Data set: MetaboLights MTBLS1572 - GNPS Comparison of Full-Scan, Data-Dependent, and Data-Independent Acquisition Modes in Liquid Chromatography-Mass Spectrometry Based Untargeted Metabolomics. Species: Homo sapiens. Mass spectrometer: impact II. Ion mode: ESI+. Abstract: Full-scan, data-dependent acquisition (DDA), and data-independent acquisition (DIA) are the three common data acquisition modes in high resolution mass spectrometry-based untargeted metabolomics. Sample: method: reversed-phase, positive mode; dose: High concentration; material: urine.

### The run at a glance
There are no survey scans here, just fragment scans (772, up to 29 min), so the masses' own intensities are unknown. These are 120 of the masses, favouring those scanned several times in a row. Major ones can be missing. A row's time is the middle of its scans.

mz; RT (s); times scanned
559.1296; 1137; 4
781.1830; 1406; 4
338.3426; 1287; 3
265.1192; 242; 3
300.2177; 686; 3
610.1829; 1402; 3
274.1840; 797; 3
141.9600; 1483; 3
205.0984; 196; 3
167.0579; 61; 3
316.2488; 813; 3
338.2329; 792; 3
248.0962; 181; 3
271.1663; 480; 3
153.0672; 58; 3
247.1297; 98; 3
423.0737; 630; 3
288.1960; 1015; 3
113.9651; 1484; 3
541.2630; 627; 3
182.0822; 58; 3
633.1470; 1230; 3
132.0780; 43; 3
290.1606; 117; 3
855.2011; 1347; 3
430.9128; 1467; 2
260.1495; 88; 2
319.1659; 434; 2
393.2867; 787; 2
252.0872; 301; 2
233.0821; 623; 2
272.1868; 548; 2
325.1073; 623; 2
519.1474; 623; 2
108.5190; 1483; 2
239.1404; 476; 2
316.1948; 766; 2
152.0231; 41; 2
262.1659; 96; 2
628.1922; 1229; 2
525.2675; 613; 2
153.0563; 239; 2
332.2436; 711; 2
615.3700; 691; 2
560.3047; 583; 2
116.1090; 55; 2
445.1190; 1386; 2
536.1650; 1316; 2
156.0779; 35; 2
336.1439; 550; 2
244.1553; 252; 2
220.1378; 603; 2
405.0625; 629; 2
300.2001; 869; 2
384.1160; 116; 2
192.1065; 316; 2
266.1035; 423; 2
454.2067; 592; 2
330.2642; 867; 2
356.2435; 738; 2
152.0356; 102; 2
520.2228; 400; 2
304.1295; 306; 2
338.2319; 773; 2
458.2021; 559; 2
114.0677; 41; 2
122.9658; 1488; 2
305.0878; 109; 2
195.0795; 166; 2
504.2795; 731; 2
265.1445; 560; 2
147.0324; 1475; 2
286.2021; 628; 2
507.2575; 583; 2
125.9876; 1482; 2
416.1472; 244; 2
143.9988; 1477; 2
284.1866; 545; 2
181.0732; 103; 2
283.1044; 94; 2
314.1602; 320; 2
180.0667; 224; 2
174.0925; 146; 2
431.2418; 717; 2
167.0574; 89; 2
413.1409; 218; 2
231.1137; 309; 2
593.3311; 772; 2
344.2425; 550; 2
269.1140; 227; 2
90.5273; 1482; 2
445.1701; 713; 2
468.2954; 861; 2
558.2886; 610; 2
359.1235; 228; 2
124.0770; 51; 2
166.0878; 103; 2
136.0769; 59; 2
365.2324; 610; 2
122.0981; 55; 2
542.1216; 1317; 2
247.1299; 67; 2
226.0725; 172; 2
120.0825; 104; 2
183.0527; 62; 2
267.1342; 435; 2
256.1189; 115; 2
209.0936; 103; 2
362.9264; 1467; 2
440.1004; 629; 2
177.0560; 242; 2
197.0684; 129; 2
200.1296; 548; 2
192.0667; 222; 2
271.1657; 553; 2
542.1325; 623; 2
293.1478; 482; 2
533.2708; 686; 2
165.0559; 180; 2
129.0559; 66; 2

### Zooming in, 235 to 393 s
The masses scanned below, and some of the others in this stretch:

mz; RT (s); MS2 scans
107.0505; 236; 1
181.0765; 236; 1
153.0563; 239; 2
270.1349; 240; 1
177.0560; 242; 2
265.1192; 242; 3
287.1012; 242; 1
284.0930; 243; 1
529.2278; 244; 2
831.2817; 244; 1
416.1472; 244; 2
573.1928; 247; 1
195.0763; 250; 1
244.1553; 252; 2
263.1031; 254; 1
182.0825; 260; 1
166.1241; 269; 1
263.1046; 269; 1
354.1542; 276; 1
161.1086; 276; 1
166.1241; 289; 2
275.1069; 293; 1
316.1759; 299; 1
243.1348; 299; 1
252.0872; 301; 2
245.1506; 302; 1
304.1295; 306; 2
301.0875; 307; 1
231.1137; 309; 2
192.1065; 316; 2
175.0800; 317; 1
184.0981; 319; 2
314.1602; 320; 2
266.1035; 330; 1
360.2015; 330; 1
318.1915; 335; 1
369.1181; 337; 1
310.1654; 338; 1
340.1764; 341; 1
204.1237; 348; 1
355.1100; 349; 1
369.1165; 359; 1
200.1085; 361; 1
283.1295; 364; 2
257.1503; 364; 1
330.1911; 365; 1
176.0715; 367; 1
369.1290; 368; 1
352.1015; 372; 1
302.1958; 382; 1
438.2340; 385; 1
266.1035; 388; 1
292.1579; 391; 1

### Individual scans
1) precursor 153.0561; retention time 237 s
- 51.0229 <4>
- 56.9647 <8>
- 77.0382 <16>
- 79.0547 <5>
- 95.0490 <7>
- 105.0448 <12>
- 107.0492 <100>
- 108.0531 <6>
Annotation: Ion C8H9O3+, likely [M+H]+ of C8H8O3; structure open. Confidence 0.89.
Peak assignments: 107.0492 = C7H7O+ loss of CH2O2; 95.0490 = C6H7O+ loss of C2H2O2; 79.0547 = C6H7+ loss of C2H2O3; 77.0382 = C6H5+ loss of C2H4O3; 51.0229 = C4H3+ loss of C4H6O3

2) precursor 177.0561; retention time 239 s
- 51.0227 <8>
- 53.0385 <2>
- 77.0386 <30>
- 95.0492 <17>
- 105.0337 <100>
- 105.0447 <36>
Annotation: Composition C10H9O3+; not identified further. Confidence 0.99.
Peak assignments: 105.0337 = C7H5O+ loss of C3H4O2; 95.0492 = C6H7O+ loss of C4H2O2; 77.0386 = C6H5+ loss of C4H4O3; 51.0227 = C4H3+ loss of C6H6O3

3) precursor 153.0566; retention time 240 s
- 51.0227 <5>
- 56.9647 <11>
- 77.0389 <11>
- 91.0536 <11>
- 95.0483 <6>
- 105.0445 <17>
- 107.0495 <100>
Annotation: Ion C8H9O3+, likely [M+H]+ of C8H8O3; structure open. Confidence 0.89.
Peak assignments: 107.0495 = C7H7O+ loss of CH2O2; 95.0483 = C6H7O+ loss of C2H2O2; 91.0536 = C7H7+ loss of CH2O3; 77.0389 = C6H5+ loss of C2H4O3; 51.0227 = C4H3+ loss of C4H6O3

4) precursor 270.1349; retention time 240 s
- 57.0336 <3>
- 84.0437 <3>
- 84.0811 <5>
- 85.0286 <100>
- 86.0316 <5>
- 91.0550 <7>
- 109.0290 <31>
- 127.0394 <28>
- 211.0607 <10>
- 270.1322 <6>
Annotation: Composition C13H20NO5+; not identified further. This scan alone may not settle the call. Confidence 0.94.
Peak assignments: 270.1322 = C13H20NO5+ precursor; 211.0607 = C10H11O5+ loss of C3H9N; 127.0394 = C6H7O3+ loss of C7H13NO2; 109.0290 = C6H5O2+ loss of C7H15NO3; 91.0550 = C7H7+ loss of C6H13NO5; 85.0286 = C4H5O2+ loss of C9H15NO3; 84.0811 = C5H10N+ loss of C8H10O5

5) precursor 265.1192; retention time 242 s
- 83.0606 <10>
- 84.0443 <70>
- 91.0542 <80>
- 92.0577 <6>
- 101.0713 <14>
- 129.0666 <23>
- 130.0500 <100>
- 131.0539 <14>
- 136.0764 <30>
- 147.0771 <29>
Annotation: Phenylacetylglutamine, C13H16N2O4, [M+H]+, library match (level 2). SMILES N=C(O)CCC(N=C(O)Cc1ccccc1)C(=O)O.
Peak assignments: 147.0771 = C5H11N2O3+ loss of C8H6O; 136.0764 = C8H10NO+ (*N=C(O)Cc1ccccc1); 130.0500 = C5H8NO3+ (*C(CCC(=N)O)C(=O)O); 129.0666 = C5H9N2O2+ loss of C8H8O2; 101.0713 = C4H9N2O+ loss of C9H8O3; 91.0542 = C7H7+ benzyl/tropylium; 84.0443 = C4H6NO+ loss of C9H11NO3; 83.0606 = C4H7N2+ loss of C9H10O4

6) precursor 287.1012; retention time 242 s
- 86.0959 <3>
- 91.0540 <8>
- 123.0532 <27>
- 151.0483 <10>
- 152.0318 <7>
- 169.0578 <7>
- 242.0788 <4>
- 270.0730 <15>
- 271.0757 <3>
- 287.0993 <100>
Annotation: Appears at about the same time as scan 5, and the two masses fit one molecule, C13H16N2O4, as [M+H]+ there and [M+Na]+ here. Level 3: C13H16N2O4 | [M+Na]+ | Phenylacetylglutamine or isomer | N=C(O)CCC(N=C(O)Cc1ccccc1)C(=O)O.
Peak assignments: 287.0993 = C13H16N2NaO4+ precursor; 270.0730 = C13H13NNaO4+ loss of NH3; 169.0578 = C5H10N2NaO3+ loss of C8H6O; 152.0318 = C5H7NNaO3+ loss of C8H9NO; 151.0483 = C5H8N2NaO2+ loss of C8H8O2; 123.0532 = C4H8N2NaO+ loss of C9H8O3

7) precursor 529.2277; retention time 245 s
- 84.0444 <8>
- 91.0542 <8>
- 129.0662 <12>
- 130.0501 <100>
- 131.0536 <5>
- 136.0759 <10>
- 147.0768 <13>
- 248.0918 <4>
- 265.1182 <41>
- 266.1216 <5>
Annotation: Comes out with scan 5, and the two masses fit one molecule, C13H16N2O4, as [M+H]+ there and [2M+H]+ here. So this ion is probably C26H33N4O8+.
Peak assignments: 265.1182 = C13H17N2O4+; 248.0918 = C13H14NO4+; 147.0768 = C5H11N2O3+; 136.0759 = C8H10NO+; 130.0501 = C5H8NO3+; 129.0662 = C5H9N2O2+; 91.0542 = C7H7+; 84.0444 = C4H6NO+

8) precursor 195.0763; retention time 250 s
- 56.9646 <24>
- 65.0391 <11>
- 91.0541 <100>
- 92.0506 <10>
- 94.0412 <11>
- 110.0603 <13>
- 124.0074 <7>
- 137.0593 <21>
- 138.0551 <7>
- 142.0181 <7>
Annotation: Ion C9H11N2O3+, likely [M+H]+ of C9H10N2O3; structure open. Confidence 0.75.
Peak assignments: 138.0551 = C7H8NO2+ loss of C2H3NO; 137.0593 = C8H9O2+ loss of CH2N2O; 110.0603 = C6H8NO+ loss of C3H3NO2; 92.0506 = C6H6N+ loss of C3H5NO3; 91.0541 = C7H7+ loss of C2H4N2O3; 65.0391 = C5H5+ loss of C4H6N2O3

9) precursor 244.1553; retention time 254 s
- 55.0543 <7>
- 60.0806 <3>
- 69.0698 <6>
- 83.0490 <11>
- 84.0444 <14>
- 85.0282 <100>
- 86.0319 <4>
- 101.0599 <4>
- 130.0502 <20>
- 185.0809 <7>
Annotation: Level 3: CAR 5:1 | C12H21NO4 | [M+H]+.
Peak assignments: 185.0809 = C9H13O4+ loss of C3H9N; 130.0502 = C5H8NO3+ loss of C7H14O; 101.0599 = C5H9O2+ loss of C7H13NO2; 85.0282 = C4H5O2+ loss of C8H17NO2; 84.0444 = C4H6NO+ loss of C8H16O3; 83.0490 = C5H7O+ loss of C7H15NO3; 69.0698 = C5H9+ loss of C7H13NO4; 55.0543 = C4H7+ loss of C8H15NO4

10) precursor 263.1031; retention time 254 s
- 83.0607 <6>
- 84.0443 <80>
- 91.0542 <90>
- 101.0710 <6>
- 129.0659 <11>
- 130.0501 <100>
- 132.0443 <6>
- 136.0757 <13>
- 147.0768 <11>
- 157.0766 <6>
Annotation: Composition C13H15N2O4+; not identified further. Confidence 0.96. Class: Carboxylic acids and derivatives.
Peak assignments: 157.0766 = C10H9N2+ loss of C3H6O4; 147.0768 = C5H11N2O3+ loss of C8H4O; 136.0757 = C8H10NO+ loss of C5H5NO3; 132.0443 = C8H6NO+ loss of C5H9NO3; 130.0501 = C5H8NO3+ loss of C8H7NO; 129.0659 = C5H9N2O2+ loss of C8H6O2; 101.0710 = C4H9N2O+ loss of C9H6O3; 91.0542 = C7H7+ loss of C6H8N2O4; 84.0443 = C4H6NO+ loss of C9H9NO3; 83.0607 = C4H7N2+ loss of C9H8O4

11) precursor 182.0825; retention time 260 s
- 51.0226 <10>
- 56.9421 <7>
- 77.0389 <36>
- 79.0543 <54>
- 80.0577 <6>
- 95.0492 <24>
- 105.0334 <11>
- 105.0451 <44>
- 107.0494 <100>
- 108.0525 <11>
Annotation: Composition C9H12NO3+; not identified further. Confidence 1.00.
Peak assignments: 107.0494 = C7H7O+ loss of C2H5NO2; 105.0334 = C7H5O+ loss of C2H7NO2; 95.0492 = C6H7O+ loss of C3H5NO2; 79.0543 = C6H7+ loss of C3H5NO3; 77.0389 = C6H5+ loss of C3H7NO3; 51.0226 = C4H3+ loss of C5H9NO3

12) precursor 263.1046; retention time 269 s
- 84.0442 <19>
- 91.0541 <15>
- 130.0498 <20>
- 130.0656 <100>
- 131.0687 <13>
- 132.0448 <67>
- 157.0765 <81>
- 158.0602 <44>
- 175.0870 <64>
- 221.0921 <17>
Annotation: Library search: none. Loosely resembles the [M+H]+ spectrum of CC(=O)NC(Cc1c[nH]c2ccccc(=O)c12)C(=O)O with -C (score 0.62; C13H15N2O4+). Formula candidates: C13H15N2O4+ 0.82. Top candidate: [M+H]+ of C13H14N2O4. Assuming C13H15N2O4+: peaks explained: 221.0921 C11H13N2O3+, 175.0870 C10H11N2O+, 158.0602 C10H8NO+, 157.0765 C10H9N2+, 132.0448 C8H6NO+, 130.0656 C9H8N+, 130.0498 C5H8NO3+, 91.0541 C7H7+, 84.0442 C4H6NO+. Losses from the precursor: C2H2O to 221.0921.

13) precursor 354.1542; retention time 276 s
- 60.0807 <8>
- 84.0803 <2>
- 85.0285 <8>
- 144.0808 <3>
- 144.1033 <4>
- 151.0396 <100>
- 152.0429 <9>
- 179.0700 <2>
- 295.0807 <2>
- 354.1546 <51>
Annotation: Composition C17H24NO7+; not identified further. Confidence 0.98.
Peak assignments: 354.1546 = C17H24NO7+ precursor; 151.0396 = C8H7O3+; 85.0285 = C4H5O2+; 60.0807 = C3H10N+

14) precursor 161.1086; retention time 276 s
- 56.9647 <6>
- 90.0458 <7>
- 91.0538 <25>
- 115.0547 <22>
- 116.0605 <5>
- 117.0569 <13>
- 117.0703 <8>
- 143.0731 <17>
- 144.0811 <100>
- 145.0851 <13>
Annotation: Tentative: Tryptamine (C10H12N2, [M+H]+), [nH]1cc(CCN)c2ccccc12, or a close isomer. Ambiguous: Anatabine (C1=CCC(c2cccnc2)NC1) fits too.
Peak assignments: 144.0811 = C10H10N+ loss of NH3; 117.0703 = C9H9+ loss of CH4N2; 115.0547 = C9H7+ loss of CH6N2; 91.0538 = C7H7+ loss of C3H6N2

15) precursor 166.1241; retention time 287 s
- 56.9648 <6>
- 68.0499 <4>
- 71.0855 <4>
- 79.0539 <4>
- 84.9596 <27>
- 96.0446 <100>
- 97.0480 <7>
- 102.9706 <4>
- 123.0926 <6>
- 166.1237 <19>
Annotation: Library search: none. Formula candidates: C10H16NO+ 0.15. Small ions: 123.0926 C7H11N2+.

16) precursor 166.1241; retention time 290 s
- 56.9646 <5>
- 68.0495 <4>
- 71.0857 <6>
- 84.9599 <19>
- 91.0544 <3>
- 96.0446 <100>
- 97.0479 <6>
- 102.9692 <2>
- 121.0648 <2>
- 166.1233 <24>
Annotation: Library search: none. Formula candidates: C10H16NO+ 0.16. Small ions: 71.0857 C5H11+.

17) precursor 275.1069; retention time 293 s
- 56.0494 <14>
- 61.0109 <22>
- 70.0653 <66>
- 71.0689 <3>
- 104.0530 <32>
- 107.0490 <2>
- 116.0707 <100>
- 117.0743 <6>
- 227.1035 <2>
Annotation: Ion C11H19N2O4S+, likely [M+H]+ of C11H18N2O4S; structure open. Confidence 1.00. Class: Carboxylic acids and derivatives.
Structure candidates for C11H18N2O4S [M+H]+, most likely first: CSCCC(NC=O)C(=O)N1CCCC1C(=O)O (in silico), p=0.23; something else, p=0.77
Peak assignments: 116.0707 = C5H10NO2+ loss of C6H9NO2S; 104.0530 = C4H10NS+ loss of C7H9NO4; 70.0653 = C4H8N+; 61.0109 = C2H5S+; 56.0494 = C3H6N+

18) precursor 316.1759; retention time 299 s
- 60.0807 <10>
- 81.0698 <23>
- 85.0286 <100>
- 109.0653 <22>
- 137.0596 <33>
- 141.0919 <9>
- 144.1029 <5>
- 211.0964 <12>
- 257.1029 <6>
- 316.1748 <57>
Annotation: Level 3: CAR 8:2;O2 | C15H25NO6 | [M+H]+. The places of the oxygens and of any double bond are not determined.
Peak assignments: 316.1748 = C15H26NO6+ precursor; 257.1029 = C12H17O6+ loss of C3H9N; 211.0964 = C11H15O4+ loss of C4H11NO2; 144.1029 = C7H14NO2+ loss of C8H12O4; 141.0919 = C8H13O2+ loss of C7H13NO4; 137.0596 = C8H9O2+ loss of C7H17NO4; 109.0653 = C7H9O+; 85.0286 = C4H5O2+; 81.0698 = C6H9+; 60.0807 = C3H10N+

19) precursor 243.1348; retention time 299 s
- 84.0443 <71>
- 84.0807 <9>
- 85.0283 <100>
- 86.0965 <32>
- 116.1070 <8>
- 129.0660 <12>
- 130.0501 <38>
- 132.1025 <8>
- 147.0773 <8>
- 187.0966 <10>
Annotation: Composition C11H19N2O4+; not identified further. Confidence 0.99.
Structure candidates for C11H18N2O4 [M+H]+, most likely first: 5-amino-2-(hex-2-enoylamino)-5-oxopentanoic acid, CCCC=CC(=O)NC(CCC(N)=O)C(=O)O (in silico), p=0.11; something else, p=0.89
Peak assignments: 187.0966 = C9H15O4+ loss of C2H4N2; 147.0773 = C5H11N2O3+ loss of C6H8O; 132.1025 = C6H14NO2+ loss of C5H5NO2; 130.0501 = C5H8NO3+ loss of C6H11NO; 129.0660 = C5H9N2O2+ loss of C6H10O2; 116.1070 = C6H14NO+ loss of C5H5NO3; 86.0965 = C5H12N+ loss of C6H7NO4; 85.0283 = C4H5O2+ loss of C7H14N2O2; 84.0807 = C5H10N+ loss of C6H9NO4; 84.0443 = C4H6NO+ loss of C7H13NO3

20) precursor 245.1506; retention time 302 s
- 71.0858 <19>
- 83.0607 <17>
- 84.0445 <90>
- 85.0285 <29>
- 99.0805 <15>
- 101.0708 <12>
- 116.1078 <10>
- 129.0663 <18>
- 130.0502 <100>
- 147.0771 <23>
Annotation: [M+H]+ of C11H20N2O4; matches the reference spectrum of CCCCCC(=O)NC(CCC(N)=O)C(=O)O.
Peak assignments: 147.0771 = C5H11N2O3+ (*NC(CCC(N)=O)C(=O)O); 130.0502 = C5H8NO3+ (*C(CCC(N)=O)C(=O)O); 129.0663 = C5H9N2O2+ loss of C6H12O2; 116.1078 = C6H14NO+ (*NC(=O)CCCCC); 101.0708 = C4H9N2O+ loss of C7H12O3; 99.0805 = C6H11O+ (*C(=O)CCCCC); 84.0445 = C4H6NO+ loss of C7H15NO3; 83.0607 = C4H7N2+ loss of C7H14O4; 71.0858 = C5H11+ (*CCCCC)

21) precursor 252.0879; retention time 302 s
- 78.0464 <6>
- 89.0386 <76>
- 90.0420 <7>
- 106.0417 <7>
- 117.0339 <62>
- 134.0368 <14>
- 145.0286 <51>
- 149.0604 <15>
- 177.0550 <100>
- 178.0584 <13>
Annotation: Composition C12H14NO5+; not identified further. Confidence 0.99.
Peak assignments: 177.0550 = C10H9O3+ loss of C2H5NO2; 149.0604 = C9H9O2+ loss of C3H5NO3; 145.0286 = C9H5O2+ loss of C3H9NO3; 117.0339 = C8H5O+ loss of C4H9NO4; 89.0386 = C7H5+ loss of C5H9NO5

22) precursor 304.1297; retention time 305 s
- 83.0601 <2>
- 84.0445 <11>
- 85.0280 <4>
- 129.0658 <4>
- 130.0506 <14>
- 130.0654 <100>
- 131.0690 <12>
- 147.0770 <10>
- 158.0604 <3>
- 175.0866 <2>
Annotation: [M+H]+ of C15H17N3O4, probably indol-3-ylacetylglutamine, NC(=O)CCC(NC(=O)Cc1c[nH]c2ccccc12)C(=O)O. Confidence 0.72.
Structure candidates for C15H17N3O4 [M+H]+, most likely first: indol-3-ylacetylglutamine, NC(=O)CCC(NC(=O)Cc1c[nH]c2ccccc12)C(=O)O, p=0.72; something else, p=0.28
Peak assignments: 147.0770 = C5H11N2O3+ (*NC(CCC(N)=O)C(=O)O); 130.0654 = C9H8N+ indolylmethyl (quinolinium); 130.0506 = C5H8NO3+ (*C(CCC(N)=O)C(=O)O); 129.0658 = C5H9N2O2+ loss of C10H9NO2; 84.0445 = C4H6NO+

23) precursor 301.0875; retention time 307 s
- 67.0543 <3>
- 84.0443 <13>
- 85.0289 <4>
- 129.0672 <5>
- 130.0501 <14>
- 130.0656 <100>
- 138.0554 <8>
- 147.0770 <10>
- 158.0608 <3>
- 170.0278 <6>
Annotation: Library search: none. Formula candidates: C12H17N2O5S+ 0.34.

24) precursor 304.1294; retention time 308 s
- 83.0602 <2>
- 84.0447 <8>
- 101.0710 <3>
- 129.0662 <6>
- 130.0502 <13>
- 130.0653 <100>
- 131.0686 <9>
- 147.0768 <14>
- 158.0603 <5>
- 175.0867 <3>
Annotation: [M+H]+ of C15H17N3O4, probably indol-3-ylacetylglutamine, NC(=O)CCC(NC(=O)Cc1c[nH]c2ccccc12)C(=O)O. Confidence 0.72.
Structure candidates for C15H17N3O4 [M+H]+, most likely first: indol-3-ylacetylglutamine, NC(=O)CCC(NC(=O)Cc1c[nH]c2ccccc12)C(=O)O, p=0.72; something else, p=0.28
Peak assignments: 158.0603 = C10H8NO+ (*C(=O)Cc1c[nH]c2ccccc12); 147.0768 = C5H11N2O3+ (*NC(CCC(N)=O)C(=O)O); 130.0653 = C9H8N+ indolylmethyl (quinolinium); 130.0502 = C5H8NO3+ (*C(CCC(N)=O)C(=O)O); 129.0662 = C5H9N2O2+ loss of C10H9NO2; 84.0447 = C4H6NO+

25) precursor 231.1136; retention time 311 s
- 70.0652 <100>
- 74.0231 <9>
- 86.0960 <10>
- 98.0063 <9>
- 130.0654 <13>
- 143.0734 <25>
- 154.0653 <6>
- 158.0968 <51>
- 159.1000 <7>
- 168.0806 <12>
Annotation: [M+H]+ of C13H14N2O2; best candidate, uncertain: Tetrahydroharman-3-carboxylic acid, CC1NC(C(=O)O)Cc2c1[nH]c1ccccc21. This scan alone may not settle the call. Confidence 0.61.
Structure candidates for C13H14N2O2 [M+H]+, most likely first: Tetrahydroharman-3-carboxylic acid, CC1NC(C(=O)O)Cc2c1[nH]c1ccccc21, p=0.61; CC1c2c([nH]c3ccccc23)CNC1C(=O)O, p=0.03; something else, p=0.36
Peak assignments: 168.0806 = C12H10N+ loss of CH5NO2; 158.0968 = C11H12N+ loss of C2H3NO2; 154.0653 = C11H8N+ loss of C2H7NO2; 130.0654 = C9H8N+ loss of C4H7NO2; 74.0231 = C2H4NO2+ loss of C11H11N; 70.0652 = C4H8N+ loss of C9H7NO2

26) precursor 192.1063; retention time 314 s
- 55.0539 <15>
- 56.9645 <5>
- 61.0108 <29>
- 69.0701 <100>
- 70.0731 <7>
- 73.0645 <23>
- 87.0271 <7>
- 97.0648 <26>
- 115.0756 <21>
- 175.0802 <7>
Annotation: Composition C8H18NO2S+; not identified further. This scan alone may not settle the call. Confidence 0.91.
Peak assignments: 175.0802 = C8H15O2S+ loss of NH3; 115.0756 = C6H11O2+ loss of C2H7NS; 97.0648 = C6H9O+; 87.0271 = C4H7S+ loss of C4H11NO2; 73.0645 = C4H9O+ loss of C4H9NOS; 69.0701 = C5H9+ loss of C3H9NO2S; 61.0108 = C2H5S+ loss of C6H13NO2; 55.0539 = C4H7+ loss of C4H11NO2S

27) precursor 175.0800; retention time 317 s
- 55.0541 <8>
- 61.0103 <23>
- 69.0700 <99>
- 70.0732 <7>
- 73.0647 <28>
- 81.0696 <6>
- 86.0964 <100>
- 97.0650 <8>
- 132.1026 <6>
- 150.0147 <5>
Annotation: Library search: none. No formula scored well. Small ions: 69.0700 C5H9+, 55.0541 C4H7+.

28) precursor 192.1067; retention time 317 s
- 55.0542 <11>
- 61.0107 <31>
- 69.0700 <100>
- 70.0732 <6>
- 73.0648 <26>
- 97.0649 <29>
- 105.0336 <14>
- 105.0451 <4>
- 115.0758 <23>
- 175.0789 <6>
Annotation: Composition C8H18NO2S+; not identified further. Confidence 0.93.
Peak assignments: 175.0789 = C8H15O2S+ loss of NH3; 115.0758 = C6H11O2+ loss of C2H7NS; 97.0649 = C6H9O+; 73.0648 = C4H9O+ loss of C4H9NOS; 69.0700 = C5H9+ loss of C3H9NO2S; 61.0107 = C2H5S+ loss of C6H13NO2; 55.0542 = C4H7+ loss of C4H11NO2S

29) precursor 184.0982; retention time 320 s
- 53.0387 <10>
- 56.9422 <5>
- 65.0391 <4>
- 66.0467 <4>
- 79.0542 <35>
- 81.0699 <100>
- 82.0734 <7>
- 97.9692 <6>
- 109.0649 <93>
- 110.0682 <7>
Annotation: Composition C9H14NO3+; not identified further. Confidence 1.00.
Peak assignments: 109.0649 = C7H9O+ loss of C2H5NO2; 81.0699 = C6H9+ loss of C3H5NO3; 79.0542 = C6H7+ loss of C3H7NO3; 53.0387 = C4H5+ loss of C5H9NO3

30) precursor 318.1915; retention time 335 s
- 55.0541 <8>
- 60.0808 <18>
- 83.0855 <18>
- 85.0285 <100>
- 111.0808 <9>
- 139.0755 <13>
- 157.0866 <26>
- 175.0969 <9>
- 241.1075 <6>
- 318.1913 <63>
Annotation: A weak lead: CAR 8:1;O2, C15H27NO6, [M+H]+. Confidence 0.53.
Peak assignments: 318.1913 = C15H28NO6+ precursor; 241.1075 = C12H17O5+; 175.0969 = C8H15O4+ loss of C7H13NO2; 157.0866 = C8H13O3+ loss of C7H15NO3; 139.0755 = C8H11O2+ loss of C7H17NO4; 111.0808 = C7H11O+; 85.0285 = C4H5O2+; 83.0855 = C6H11+; 60.0808 = C3H10N+; 55.0541 = C4H7+

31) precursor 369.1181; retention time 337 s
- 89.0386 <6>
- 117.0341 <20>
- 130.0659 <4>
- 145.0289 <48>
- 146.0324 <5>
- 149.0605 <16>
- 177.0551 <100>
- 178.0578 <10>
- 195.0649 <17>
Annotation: [M+H]+ of C17H20O9; best candidate, uncertain: 3-O-Feruloylquinic acid, COc1cc(C=CC(=O)OC2CC(O)(C(=O)O)CC(O)C2O)ccc1O. Confidence 0.67. Class: Organooxygen compounds.
Structure candidates for C17H20O9 [M+H]+, most likely first: 3-O-Feruloylquinic acid, COc1cc(C=CC(=O)OC2CC(O)(C(=O)O)CC(O)C2O)ccc1O, p=0.67; COc1ccc(C=CC(=O)OC2CC(O)(C(=O)O)CC(O)C2O)cc1O, p=0.08; 4-Feruloylquinic acid, COc1cc(C=CC(=O)OC2C(O)CC(O)(C(=O)O)CC2O)ccc1O, p=0.04; something else, p=0.21
Peak assignments: 195.0649 = C10H11O4+ loss of C7H10O5; 177.0551 = C10H9O3+ loss of C7H12O6; 149.0605 = C9H9O2+; 145.0289 = C9H5O2+; 117.0341 = C8H5O+; 89.0386 = C7H5+

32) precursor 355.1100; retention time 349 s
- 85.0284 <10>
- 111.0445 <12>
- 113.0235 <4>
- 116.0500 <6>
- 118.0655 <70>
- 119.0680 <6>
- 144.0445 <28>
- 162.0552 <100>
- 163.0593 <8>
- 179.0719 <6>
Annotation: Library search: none. Formula candidates: C14H19N4O5S+ 0.11.

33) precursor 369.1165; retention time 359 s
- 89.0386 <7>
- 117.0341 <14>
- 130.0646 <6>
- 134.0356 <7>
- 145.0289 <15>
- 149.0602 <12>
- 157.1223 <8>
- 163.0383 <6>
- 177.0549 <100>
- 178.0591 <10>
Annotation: [M+H]+ of C17H20O9; best candidate, uncertain: 3-O-Feruloylquinic acid, COc1cc(C=CC(=O)OC2CC(O)(C(=O)O)CC(O)C2O)ccc1O. Confidence 0.67. Class: Organooxygen compounds.
Structure candidates for C17H20O9 [M+H]+, most likely first: 3-O-Feruloylquinic acid, COc1cc(C=CC(=O)OC2CC(O)(C(=O)O)CC(O)C2O)ccc1O, p=0.67; COc1ccc(C=CC(=O)OC2CC(O)(C(=O)O)CC(O)C2O)cc1O, p=0.08; 4-Feruloylquinic acid, COc1cc(C=CC(=O)OC2C(O)CC(O)(C(=O)O)CC2O)ccc1O, p=0.04; something else, p=0.21
Peak assignments: 177.0549 = C10H9O3+ loss of C7H12O6; 163.0383 = C9H7O3+; 157.1223 = C9H17O2+; 149.0602 = C9H9O2+; 145.0289 = C9H5O2+; 117.0341 = C8H5O+; 89.0386 = C7H5+

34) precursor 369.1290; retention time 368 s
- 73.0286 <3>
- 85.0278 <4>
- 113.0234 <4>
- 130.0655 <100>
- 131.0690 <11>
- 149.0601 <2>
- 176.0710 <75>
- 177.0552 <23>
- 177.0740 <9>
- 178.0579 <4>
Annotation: Ion C16H21N2O8+, likely [M+NH4]+ of C16H17NO8; structure open. Confidence 0.78.
Structure candidates for C16H17NO8 [M+NH4]+, most likely first: Indolylacetylglucuronide, O=C(Cc1c[nH]c2ccccc12)OC1OC(C(=O)O)C(O)C(O)C1O, p=0.13; O=C(O)Cc1cn(C2OC(C(=O)O)C(O)C(O)C2O)c2ccccc12 (in silico), p=0.04; something else, p=0.83
Peak assignments: 177.0552 = C10H9O3+ loss of C6H12N2O5; 176.0710 = C10H10NO2+ loss of C6H11NO6; 130.0655 = C9H8N+; 113.0234 = C5H5O3+

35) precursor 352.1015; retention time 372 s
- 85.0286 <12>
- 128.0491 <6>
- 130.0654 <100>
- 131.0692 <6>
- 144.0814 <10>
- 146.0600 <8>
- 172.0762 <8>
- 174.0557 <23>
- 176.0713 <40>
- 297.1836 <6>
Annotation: Appears at about the same time as scan 34, and together they fit one molecule, C16H17NO8, as [M+NH4]+ there and [M+H]+ here. Going by this scan only: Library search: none. Formula candidates: C20H18NO3S+ 0.31; C14H19NNaO8+ 0.12.

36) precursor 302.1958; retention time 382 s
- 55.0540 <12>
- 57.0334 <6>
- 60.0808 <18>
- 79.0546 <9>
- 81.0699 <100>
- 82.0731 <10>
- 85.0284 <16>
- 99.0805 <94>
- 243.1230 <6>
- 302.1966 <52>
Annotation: Ion C15H28NO5+, likely [M+H]+ of C15H27NO5; structure open. Confidence 0.73.
Structure candidates for C15H27NO5 [M+H]+, most likely first: CC1CCCC(CC(=O)OC(CC(=O)[O-])C[N+](C)(C)C)O1 (in silico), p=0.12; something else, p=0.88
Peak assignments: 302.1966 = C15H28NO5+ precursor; 243.1230 = C12H19O5+ loss of C3H9N; 99.0805 = C6H11O+; 85.0284 = C4H5O2+; 81.0699 = C6H9+; 79.0546 = C6H7+; 60.0808 = C3H10N+; 57.0334 = C3H5O+; 55.0540 = C4H7+

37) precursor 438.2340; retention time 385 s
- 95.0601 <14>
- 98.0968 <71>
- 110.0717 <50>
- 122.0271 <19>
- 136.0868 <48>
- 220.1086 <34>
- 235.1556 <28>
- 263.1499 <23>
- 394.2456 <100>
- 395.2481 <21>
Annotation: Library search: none. No formula scored well. Losses from the precursor: CO2 to 394.2456, C8H13NO5 to 235.1556. Small ions: 98.0968 C6H12N+.

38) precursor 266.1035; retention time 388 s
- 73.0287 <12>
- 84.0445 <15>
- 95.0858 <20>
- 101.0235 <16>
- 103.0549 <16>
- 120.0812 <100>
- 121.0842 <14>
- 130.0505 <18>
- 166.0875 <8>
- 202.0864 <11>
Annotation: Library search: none. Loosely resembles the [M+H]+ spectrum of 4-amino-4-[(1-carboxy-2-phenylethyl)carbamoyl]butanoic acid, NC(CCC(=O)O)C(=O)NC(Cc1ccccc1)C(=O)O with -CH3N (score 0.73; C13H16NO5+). No formula scored well. Losses from the precursor: CH2O2 + H2O to 202.0864. Small ions: 73.0287 C3H5O2+.

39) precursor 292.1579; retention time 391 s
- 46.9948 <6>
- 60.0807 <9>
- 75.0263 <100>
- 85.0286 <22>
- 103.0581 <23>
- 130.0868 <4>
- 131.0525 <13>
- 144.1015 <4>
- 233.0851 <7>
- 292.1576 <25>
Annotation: Tentative composition C13H26NO4S+. Confidence 0.76.
Peak assignments: 292.1576 = C13H26NO4S+ precursor; 233.0851 = C10H17O4S+ loss of C3H9N; 144.1015 = C7H14NO2+ loss of C6H12O2S; 131.0525 = C6H11OS+ loss of C7H15NO3; 130.0868 = C6H12NO2+ loss of C7H14O2S; 103.0581 = C5H11S+ loss of C8H15NO4; 85.0286 = C4H5O2+; 75.0263 = C3H7S+; 60.0807 = C3H10N+; 46.9948 = CH3S+

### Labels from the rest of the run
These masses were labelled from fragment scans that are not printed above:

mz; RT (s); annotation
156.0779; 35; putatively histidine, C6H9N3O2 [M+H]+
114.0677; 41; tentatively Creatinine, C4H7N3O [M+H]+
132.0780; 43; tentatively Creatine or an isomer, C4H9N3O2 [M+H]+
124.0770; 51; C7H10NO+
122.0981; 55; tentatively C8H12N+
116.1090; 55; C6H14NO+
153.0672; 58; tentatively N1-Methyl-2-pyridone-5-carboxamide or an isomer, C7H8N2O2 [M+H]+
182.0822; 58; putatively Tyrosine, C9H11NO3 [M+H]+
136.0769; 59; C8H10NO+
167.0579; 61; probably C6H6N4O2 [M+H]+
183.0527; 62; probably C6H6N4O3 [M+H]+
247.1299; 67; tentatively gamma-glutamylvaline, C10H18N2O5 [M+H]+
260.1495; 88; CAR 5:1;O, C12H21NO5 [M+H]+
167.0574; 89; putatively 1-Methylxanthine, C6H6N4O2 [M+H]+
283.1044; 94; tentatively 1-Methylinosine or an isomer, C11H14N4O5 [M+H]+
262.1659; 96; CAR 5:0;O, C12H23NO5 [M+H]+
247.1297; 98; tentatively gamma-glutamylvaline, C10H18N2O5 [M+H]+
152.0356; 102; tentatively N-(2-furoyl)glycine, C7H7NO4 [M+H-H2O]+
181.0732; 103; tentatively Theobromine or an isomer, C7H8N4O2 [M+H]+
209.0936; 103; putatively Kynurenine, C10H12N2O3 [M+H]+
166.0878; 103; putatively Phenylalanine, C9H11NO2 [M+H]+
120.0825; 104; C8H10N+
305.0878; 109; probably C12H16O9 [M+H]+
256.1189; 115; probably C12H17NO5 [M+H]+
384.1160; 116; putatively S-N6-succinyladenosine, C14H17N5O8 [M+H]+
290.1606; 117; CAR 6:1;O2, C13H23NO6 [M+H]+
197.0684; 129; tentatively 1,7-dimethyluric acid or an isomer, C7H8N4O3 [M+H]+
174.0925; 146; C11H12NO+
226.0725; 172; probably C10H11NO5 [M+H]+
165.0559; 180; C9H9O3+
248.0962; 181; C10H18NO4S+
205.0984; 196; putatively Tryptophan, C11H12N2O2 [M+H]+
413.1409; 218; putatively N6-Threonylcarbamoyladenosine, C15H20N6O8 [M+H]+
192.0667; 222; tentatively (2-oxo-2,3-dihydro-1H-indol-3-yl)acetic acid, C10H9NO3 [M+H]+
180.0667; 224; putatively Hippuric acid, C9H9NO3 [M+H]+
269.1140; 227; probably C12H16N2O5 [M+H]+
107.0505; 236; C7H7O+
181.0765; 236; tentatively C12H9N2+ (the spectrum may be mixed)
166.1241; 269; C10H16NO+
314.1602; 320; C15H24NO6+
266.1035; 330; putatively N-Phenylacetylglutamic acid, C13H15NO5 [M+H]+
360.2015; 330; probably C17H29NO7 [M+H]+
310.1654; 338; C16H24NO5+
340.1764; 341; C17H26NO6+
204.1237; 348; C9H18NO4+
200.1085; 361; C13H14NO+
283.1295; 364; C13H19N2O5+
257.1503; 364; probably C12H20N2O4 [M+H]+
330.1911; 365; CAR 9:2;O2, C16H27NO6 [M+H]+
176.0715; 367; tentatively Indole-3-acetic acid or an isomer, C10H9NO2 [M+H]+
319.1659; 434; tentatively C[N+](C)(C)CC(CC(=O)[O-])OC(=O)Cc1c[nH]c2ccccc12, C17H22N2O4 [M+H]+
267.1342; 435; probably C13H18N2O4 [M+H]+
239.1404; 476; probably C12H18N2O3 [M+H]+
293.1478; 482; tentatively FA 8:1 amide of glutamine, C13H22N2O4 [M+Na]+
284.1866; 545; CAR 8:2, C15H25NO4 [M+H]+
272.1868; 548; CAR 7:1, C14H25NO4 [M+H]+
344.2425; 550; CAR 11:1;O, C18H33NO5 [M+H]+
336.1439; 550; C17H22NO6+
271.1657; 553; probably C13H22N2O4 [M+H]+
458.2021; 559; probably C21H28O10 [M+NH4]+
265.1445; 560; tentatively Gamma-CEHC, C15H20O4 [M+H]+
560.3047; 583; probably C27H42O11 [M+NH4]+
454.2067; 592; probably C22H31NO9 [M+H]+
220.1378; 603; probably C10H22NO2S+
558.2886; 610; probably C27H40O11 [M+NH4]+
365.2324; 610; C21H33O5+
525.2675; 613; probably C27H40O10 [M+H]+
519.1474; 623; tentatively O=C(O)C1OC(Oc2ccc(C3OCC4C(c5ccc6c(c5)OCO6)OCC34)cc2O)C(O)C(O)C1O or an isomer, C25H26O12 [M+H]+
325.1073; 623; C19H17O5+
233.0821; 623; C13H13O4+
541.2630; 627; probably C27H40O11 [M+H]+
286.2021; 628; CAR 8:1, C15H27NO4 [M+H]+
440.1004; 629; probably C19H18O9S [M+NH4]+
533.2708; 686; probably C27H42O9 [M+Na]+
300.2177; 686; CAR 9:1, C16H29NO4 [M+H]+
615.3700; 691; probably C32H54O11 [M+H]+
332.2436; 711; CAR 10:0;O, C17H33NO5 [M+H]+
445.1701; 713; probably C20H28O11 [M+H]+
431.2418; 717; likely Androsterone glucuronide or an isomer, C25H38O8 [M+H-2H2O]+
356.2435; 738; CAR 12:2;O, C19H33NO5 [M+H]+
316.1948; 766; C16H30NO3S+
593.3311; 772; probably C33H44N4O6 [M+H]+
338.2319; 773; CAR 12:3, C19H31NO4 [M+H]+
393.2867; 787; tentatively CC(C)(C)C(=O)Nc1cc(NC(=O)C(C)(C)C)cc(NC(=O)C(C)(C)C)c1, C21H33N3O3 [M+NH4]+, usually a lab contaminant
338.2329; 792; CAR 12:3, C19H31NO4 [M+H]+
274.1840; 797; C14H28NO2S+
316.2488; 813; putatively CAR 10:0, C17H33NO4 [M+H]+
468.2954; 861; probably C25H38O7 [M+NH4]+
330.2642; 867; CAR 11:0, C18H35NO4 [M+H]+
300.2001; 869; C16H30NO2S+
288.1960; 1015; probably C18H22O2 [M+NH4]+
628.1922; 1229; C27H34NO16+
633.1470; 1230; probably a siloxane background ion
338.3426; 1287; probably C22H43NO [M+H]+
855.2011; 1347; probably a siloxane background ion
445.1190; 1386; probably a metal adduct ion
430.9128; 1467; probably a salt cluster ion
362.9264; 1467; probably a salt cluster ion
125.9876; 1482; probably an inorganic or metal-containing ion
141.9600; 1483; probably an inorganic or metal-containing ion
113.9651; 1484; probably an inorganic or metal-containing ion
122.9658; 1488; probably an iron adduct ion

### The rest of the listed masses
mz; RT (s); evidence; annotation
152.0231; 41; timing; probably [M+K]+ of the molecule that gives 114.0677 (tentatively Creatinine)
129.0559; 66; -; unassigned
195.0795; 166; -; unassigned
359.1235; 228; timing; probably [2M+H]+ of the molecule that gives 180.0667 (putatively Hippuric acid)
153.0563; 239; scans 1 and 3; probably C8H8O3 [M+H]+
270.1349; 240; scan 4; probably C13H20NO5+
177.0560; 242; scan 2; C10H9O3+
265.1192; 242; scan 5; putatively Phenylacetylglutamine, C13H16N2O4 [M+H]+
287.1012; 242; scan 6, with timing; probably [M+Na]+ of the molecule that gives 265.1192 (putatively Phenylacetylglutamine)
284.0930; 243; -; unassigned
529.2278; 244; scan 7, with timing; probably [2M+H]+ of the molecule that gives 265.1192 (putatively Phenylacetylglutamine)
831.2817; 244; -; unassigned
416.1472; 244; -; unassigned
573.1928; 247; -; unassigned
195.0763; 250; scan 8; probably C9H10N2O3 [M+H]+
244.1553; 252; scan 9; CAR 5:1, C12H21NO4 [M+H]+
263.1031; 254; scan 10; C13H15N2O4+
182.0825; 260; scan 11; C9H12NO3+
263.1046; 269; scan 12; unassigned
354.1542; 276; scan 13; C17H24NO7+
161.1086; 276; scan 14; tentatively Tryptamine or an isomer, C10H12N2 [M+H]+
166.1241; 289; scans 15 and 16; unassigned
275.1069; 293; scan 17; probably C11H18N2O4S [M+H]+
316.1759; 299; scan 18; CAR 8:2;O2, C15H25NO6 [M+H]+
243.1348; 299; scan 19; C11H19N2O4+
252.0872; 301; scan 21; C12H14NO5+
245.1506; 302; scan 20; putatively CCCCCC(=O)NC(CCC(N)=O)C(=O)O, C11H20N2O4 [M+H]+
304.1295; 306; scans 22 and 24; likely indol-3-ylacetylglutamine, C15H17N3O4 [M+H]+
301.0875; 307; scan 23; unassigned
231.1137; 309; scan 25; tentatively Tetrahydroharman-3-carboxylic acid, C13H14N2O2 [M+H]+
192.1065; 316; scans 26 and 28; probably C8H18NO2S+
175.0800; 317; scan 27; unassigned
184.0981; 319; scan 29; C9H14NO3+
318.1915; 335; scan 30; tentatively CAR 8:1;O2, C15H27NO6 [M+H]+
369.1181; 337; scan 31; tentatively 3-O-Feruloylquinic acid, C17H20O9 [M+H]+
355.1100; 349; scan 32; unassigned
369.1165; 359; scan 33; tentatively 3-O-Feruloylquinic acid, C17H20O9 [M+H]+
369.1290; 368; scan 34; probably C16H17NO8 [M+NH4]+
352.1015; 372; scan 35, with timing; probably [M+H]+ of the molecule that gives 369.1290 (C16H17NO8)
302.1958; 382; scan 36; probably C15H27NO5 [M+H]+
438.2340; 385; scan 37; unassigned
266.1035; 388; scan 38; unassigned
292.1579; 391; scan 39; tentatively C13H26NO4S+
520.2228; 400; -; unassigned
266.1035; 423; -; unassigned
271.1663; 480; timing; probably [M+H]+ of the molecule that gives 293.1478 (tentatively FA 8:1 amide of glutamine)
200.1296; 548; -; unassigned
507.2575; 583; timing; probably [M+H-2H2O]+ of the molecule that gives 560.3047 (C27H42O11)
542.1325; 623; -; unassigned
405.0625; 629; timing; probably [M+H-H2O]+ of the molecule that gives 440.1004 (C19H18O9S)
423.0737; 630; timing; probably [M+H]+ of the molecule that gives 440.1004 (C19H18O9S)
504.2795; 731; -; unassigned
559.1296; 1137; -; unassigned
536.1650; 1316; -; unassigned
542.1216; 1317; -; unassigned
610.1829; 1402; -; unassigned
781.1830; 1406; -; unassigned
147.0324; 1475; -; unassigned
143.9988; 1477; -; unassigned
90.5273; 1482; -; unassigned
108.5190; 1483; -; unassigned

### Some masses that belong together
- At 41 s, 2 masses probably come from one molecule, tentatively Creatinine (C4H7N3O): 114.0677 [M+H]+ and 152.0231 [M+K]+.
- At 224 s, 2 masses probably come from one molecule, putatively Hippuric acid (C9H9NO3): 180.0667 [M+H]+ and 359.1235 [2M+H]+.
- At 242 s, 3 masses probably come from one molecule, putatively Phenylacetylglutamine (C13H16N2O4): 265.1192 [M+H]+, 287.1012 [M+Na]+ and 529.2278 [2M+H]+.
- At 368 s, 2 masses probably come from one molecule, C16H17NO8: 369.1290 [M+NH4]+ and 352.1015 [M+H]+.
- At 482 s, 2 masses probably come from one molecule, tentatively FA 8:1 amide of glutamine (C13H22N2O4): 293.1478 [M+Na]+ and 271.1663 [M+H]+.
- At 583 s, 2 masses probably come from one molecule, C27H42O11: 560.3047 [M+NH4]+ and 507.2575 [M+H-2H2O]+.
- At 629 s, 3 masses probably come from one molecule, C19H18O9S: 440.1004 [M+NH4]+, 423.0737 [M+H]+ and 405.0625 [M+H-H2O]+.